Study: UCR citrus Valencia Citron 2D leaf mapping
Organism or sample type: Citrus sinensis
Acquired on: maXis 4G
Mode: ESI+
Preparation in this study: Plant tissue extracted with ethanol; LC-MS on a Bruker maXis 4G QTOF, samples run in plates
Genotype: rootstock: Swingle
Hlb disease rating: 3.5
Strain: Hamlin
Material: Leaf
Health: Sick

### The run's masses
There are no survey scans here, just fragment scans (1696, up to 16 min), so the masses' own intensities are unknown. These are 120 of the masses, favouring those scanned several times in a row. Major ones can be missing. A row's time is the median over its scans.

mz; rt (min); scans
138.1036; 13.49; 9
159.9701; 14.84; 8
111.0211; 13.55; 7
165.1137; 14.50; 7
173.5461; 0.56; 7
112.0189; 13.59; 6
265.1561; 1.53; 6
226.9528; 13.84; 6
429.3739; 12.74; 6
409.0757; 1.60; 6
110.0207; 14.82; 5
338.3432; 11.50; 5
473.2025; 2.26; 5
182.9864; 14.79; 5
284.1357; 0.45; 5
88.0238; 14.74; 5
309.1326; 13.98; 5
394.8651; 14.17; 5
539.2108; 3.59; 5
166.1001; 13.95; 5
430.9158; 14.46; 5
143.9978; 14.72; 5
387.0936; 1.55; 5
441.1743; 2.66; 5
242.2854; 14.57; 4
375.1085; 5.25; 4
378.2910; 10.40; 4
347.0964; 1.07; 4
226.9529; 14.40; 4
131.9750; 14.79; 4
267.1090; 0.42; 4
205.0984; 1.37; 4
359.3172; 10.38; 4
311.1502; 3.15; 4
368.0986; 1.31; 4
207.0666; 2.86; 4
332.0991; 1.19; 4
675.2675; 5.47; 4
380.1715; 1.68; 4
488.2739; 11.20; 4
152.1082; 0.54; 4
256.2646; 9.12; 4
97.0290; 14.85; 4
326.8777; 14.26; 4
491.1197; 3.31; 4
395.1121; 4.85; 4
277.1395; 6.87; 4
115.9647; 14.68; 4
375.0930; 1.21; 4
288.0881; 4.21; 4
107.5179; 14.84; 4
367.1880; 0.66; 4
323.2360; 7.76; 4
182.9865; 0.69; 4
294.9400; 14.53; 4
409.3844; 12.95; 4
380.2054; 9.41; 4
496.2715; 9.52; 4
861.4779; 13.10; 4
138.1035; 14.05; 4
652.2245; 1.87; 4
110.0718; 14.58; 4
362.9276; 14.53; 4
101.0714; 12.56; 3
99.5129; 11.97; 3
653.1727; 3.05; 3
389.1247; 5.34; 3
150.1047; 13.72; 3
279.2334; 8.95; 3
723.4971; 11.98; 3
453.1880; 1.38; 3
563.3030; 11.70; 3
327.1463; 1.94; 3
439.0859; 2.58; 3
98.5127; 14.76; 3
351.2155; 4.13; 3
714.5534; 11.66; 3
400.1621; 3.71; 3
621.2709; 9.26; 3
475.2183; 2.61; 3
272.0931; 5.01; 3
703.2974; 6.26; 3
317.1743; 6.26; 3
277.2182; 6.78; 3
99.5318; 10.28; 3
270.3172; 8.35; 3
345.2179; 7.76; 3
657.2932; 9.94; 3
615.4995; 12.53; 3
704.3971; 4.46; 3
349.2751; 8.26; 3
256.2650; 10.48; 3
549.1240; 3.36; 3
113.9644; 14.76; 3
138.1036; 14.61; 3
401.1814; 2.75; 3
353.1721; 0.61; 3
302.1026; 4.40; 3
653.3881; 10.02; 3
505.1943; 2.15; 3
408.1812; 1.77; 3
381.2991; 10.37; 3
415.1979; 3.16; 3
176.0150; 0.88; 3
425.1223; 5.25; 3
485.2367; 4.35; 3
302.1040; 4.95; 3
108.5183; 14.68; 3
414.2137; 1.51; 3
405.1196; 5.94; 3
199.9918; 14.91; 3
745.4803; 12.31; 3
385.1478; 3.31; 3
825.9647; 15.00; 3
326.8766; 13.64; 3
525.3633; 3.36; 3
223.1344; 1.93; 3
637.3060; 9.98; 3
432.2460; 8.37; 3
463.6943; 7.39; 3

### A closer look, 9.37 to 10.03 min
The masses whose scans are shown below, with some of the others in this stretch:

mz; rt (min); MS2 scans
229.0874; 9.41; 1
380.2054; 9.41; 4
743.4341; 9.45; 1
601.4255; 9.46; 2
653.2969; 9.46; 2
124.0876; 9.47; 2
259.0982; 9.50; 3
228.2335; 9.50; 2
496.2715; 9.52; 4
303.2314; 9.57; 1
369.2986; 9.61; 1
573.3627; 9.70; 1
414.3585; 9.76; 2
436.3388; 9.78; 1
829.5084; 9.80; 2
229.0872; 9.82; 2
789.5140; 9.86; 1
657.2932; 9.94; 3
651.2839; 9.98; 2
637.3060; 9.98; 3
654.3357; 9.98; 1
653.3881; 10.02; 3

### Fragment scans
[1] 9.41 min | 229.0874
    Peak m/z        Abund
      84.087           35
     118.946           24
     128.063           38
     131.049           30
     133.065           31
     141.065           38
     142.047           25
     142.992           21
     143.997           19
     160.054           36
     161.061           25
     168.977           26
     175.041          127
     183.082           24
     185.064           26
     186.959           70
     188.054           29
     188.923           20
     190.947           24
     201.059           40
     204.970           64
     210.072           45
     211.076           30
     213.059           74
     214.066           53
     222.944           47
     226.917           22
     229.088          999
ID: The ion is C14H13O3+. A better scan would help confirm this.

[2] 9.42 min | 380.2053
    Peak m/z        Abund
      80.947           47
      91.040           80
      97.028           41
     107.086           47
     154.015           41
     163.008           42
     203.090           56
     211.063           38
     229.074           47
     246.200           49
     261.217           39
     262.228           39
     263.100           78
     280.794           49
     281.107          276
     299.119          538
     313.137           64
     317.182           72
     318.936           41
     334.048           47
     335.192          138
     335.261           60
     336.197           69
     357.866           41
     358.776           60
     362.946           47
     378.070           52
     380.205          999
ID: Low-mass fragments fit 107.086 C8H11+.

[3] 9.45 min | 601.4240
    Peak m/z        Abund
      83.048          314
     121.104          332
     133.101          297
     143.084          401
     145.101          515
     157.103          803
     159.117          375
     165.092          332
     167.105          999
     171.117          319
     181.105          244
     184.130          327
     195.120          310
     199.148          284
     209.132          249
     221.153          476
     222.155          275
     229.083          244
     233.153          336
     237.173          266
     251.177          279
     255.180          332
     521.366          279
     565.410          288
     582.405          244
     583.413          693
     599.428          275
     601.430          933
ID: Ion formula probably C40H57O4+. Likely class: Prenol lipids.
Annotated peaks: 583.413: C40H55O3+ (H2O lost); 521.366: C34H49O4+ (C6H8 lost); 251.177: C19H23+; 233.153: C15H21O2+; 221.153: C14H21O2+; 209.132: C16H17+; 199.148: C15H19+; 171.117: C13H15+; 167.105: C10H15O2+; 159.117: C12H15+; 145.101: C11H13+; 133.101: C10H13+; 83.048: C5H7O+

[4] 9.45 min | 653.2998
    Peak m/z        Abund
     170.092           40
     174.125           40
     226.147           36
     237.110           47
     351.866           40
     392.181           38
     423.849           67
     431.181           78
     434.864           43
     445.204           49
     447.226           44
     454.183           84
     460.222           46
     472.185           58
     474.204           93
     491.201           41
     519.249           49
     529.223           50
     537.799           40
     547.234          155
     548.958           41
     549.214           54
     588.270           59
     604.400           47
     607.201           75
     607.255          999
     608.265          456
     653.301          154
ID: C37H41N4O7+; most likely C37H40N4O7 as [M+H]+. No structure assigned. Likely class: Tetrapyrroles and derivatives. A better scan would help confirm this.
Annotated peaks: 653.301: C37H41N4O7+ precursor; 607.255: C35H35N4O6+ (C2H6O lost); 588.270: C33H38N3O7+ (C4H3N lost); 549.214: C32H29N4O5+; 547.234: C33H31N4O4+; 529.223: C32H33O7+; 472.185: C27H26N3O5+; 460.222: C27H30N3O4+; 454.183: C25H28NO7+

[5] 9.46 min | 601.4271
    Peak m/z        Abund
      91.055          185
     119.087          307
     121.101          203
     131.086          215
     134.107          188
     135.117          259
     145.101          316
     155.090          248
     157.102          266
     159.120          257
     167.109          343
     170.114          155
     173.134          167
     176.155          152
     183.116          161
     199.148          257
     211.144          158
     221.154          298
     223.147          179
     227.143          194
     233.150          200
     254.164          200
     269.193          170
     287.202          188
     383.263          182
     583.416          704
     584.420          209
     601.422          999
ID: Ion formula probably C40H57O4+.
Annotated peaks: 601.422: C40H57O4+ precursor; 583.416: C40H55O3+ (H2O lost); 287.202: C19H27O2+; 227.143: C16H19O+; 223.147: C17H19+; 221.154: C14H21O2+; 199.148: C15H19+; 183.116: C14H15+; 157.102: C12H13+; 145.101: C11H13+; 135.117: C10H15+; 131.086: C10H11+; 121.101: C9H13+; 91.055: C7H7+

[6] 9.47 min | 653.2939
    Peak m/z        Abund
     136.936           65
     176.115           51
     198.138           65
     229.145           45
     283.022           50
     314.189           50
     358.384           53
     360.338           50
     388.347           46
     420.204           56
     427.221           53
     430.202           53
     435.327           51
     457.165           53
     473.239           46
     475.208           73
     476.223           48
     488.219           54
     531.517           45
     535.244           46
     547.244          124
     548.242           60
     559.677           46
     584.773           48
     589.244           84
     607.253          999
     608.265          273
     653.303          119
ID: C37H41N4O7+; most likely C37H40N4O7 as [M+H]+. No structure assigned. A better scan would help confirm this.
Annotated peaks: 653.303: C37H41N4O7+ precursor; 607.253: C35H35N4O6+ (C2H6O lost); 589.244: C35H33N4O5+; 476.223: C32H30NO3+; 457.165: C28H25O6+; 430.202: C27H28NO4+

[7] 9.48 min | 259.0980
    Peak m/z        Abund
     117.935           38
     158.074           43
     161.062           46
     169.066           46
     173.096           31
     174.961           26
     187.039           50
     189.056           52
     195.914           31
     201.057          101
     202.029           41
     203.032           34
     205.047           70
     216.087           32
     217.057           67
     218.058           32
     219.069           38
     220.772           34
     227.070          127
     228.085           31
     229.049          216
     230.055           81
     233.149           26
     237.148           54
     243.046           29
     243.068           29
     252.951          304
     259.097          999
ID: The ion is C15H15O4+. A better scan would help confirm this.

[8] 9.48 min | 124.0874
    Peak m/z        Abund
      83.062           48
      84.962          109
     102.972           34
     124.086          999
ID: The ion is C6H10N3+.

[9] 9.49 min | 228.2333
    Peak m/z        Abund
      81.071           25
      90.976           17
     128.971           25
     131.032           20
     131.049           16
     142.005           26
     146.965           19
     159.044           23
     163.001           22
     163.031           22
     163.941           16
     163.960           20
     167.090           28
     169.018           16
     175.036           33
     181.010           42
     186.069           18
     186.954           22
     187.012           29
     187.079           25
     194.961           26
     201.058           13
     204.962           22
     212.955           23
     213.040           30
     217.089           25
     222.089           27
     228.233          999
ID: Ion formula probably C14H30NO+. A better scan would help confirm this.

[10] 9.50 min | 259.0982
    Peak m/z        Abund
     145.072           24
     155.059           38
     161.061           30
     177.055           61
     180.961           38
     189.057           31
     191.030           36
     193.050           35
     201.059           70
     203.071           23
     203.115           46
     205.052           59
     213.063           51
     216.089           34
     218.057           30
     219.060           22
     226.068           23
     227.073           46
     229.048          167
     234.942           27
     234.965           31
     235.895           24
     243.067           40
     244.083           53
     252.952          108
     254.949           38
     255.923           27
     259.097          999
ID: The ion is C15H15O4+. A better scan would help confirm this.

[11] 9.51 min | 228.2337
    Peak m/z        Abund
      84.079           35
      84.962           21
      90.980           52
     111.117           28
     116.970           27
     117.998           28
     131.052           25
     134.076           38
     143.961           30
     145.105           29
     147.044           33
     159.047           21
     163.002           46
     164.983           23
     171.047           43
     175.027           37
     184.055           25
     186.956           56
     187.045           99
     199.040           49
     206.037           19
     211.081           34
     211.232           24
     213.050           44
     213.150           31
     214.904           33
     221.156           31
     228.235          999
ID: Low-mass fragments fit 111.117 C8H15+.

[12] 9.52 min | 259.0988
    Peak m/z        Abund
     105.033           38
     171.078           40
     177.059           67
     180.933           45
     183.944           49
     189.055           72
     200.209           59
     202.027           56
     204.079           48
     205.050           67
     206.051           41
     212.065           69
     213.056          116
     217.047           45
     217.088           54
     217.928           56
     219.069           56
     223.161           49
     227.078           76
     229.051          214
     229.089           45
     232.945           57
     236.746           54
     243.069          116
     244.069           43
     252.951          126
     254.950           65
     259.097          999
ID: Ion formula probably C15H15O4+.

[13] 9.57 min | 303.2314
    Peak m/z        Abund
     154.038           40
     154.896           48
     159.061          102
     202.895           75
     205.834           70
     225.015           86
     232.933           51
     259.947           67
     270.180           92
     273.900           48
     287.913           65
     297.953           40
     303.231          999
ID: Ion formula probably C18H32NaO2+. This ion alone may not settle the call.

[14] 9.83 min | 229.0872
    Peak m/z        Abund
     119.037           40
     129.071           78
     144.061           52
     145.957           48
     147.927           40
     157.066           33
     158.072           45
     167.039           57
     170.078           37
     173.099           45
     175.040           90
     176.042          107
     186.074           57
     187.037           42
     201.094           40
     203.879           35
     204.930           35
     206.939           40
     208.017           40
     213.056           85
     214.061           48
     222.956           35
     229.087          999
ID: The ion is C14H13O3+. A better scan would help confirm this.

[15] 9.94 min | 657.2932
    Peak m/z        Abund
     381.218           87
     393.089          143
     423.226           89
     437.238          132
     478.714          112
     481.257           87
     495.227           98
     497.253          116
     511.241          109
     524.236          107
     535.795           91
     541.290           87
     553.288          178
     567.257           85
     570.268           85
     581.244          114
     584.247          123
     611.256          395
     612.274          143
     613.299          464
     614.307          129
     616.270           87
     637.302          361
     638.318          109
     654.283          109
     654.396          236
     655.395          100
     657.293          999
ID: Precursor loses CO2 to 613.299, CH3NO to 612.274, C6H8O6 to 481.257.

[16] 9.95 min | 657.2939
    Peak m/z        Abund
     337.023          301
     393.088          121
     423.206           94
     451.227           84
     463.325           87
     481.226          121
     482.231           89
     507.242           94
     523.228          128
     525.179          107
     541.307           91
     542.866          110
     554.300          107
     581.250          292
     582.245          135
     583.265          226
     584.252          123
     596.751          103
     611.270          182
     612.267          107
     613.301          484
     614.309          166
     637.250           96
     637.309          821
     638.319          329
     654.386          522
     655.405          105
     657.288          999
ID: Precursor loses CO2 to 613.301.

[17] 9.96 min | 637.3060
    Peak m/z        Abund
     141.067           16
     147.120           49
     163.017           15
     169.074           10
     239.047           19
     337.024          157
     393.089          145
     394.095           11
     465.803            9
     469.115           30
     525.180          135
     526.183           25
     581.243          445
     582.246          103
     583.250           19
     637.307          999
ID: Ion formula probably C23H46N6NaO13+. A better scan would help confirm this.
Annotated peaks: 637.307: C23H46N6NaO13+ precursor; 581.243: C19H38N6NaO13+ (C4H8 lost); 525.180: C15H30N6NaO13+; 469.115: C11H22N6NaO13+; 393.089: C10H18N4NaO11+

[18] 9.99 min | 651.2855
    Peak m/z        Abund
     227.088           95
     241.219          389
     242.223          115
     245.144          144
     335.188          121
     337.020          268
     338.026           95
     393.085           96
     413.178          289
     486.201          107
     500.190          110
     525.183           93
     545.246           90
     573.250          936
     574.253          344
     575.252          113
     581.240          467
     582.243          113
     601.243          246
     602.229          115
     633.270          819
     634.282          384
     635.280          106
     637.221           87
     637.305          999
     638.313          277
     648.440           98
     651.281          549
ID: Ion formula probably C36H44ClN2O7+.
Annotated peaks: 651.281: C36H44ClN2O7+ precursor; 633.270: C36H42ClN2O6+ (H2O lost); 602.229: C35H37ClNO6+; 601.243: C35H38ClN2O5+; 581.240: C32H38ClN2O6+ (C4H6O lost); 573.250: C34H38ClN2O4+ (C2H6O3 lost); 545.246: C34H38ClO4+; 525.183: C33H30ClO4+; 337.020: C14H10ClN2O6+; 335.188: C19H28ClN2O+; 227.088: C6H15N2O7+

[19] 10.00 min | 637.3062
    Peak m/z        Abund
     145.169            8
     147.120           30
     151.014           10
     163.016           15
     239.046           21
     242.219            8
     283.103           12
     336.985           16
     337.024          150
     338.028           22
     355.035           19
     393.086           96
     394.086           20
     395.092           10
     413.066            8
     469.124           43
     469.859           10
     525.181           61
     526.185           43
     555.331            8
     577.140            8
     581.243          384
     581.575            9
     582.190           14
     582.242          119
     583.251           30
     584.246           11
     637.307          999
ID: Ion formula probably C33H51O8P2+.
Annotated peaks: 637.307: C33H51O8P2+ precursor; 581.243: C29H43O8P2+ (C4H8 lost); 525.181: C25H35O8P2+; 393.086: C15H23O8P2+; 163.016: C5H8O4P+

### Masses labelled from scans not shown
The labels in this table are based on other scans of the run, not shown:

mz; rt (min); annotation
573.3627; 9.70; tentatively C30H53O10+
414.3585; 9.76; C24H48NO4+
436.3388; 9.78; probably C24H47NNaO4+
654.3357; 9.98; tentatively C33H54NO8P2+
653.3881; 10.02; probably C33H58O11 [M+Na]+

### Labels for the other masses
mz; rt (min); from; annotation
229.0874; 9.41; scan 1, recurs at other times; probably C14H13O3+ (perhaps background, or a peak's tail)
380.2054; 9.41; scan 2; unlabelled
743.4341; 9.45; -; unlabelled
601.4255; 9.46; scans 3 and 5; tentatively C40H57O4+
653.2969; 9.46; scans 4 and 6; probably C37H40N4O7 [M+H]+
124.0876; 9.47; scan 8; probably C6H10N3+
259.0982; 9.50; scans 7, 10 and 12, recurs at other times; probably C15H15O4+ (perhaps background, or a peak's tail)
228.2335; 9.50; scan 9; tentatively C14H30NO+
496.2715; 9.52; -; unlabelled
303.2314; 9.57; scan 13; tentatively C18H32NaO2+
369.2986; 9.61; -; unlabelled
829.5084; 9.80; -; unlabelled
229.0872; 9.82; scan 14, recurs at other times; probably C14H13O3+ (perhaps background, or a peak's tail)
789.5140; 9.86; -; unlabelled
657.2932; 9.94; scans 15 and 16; unlabelled
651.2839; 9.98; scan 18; tentatively C36H44ClN2O7+
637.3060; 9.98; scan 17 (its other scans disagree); tentatively C23H46N6NaO13+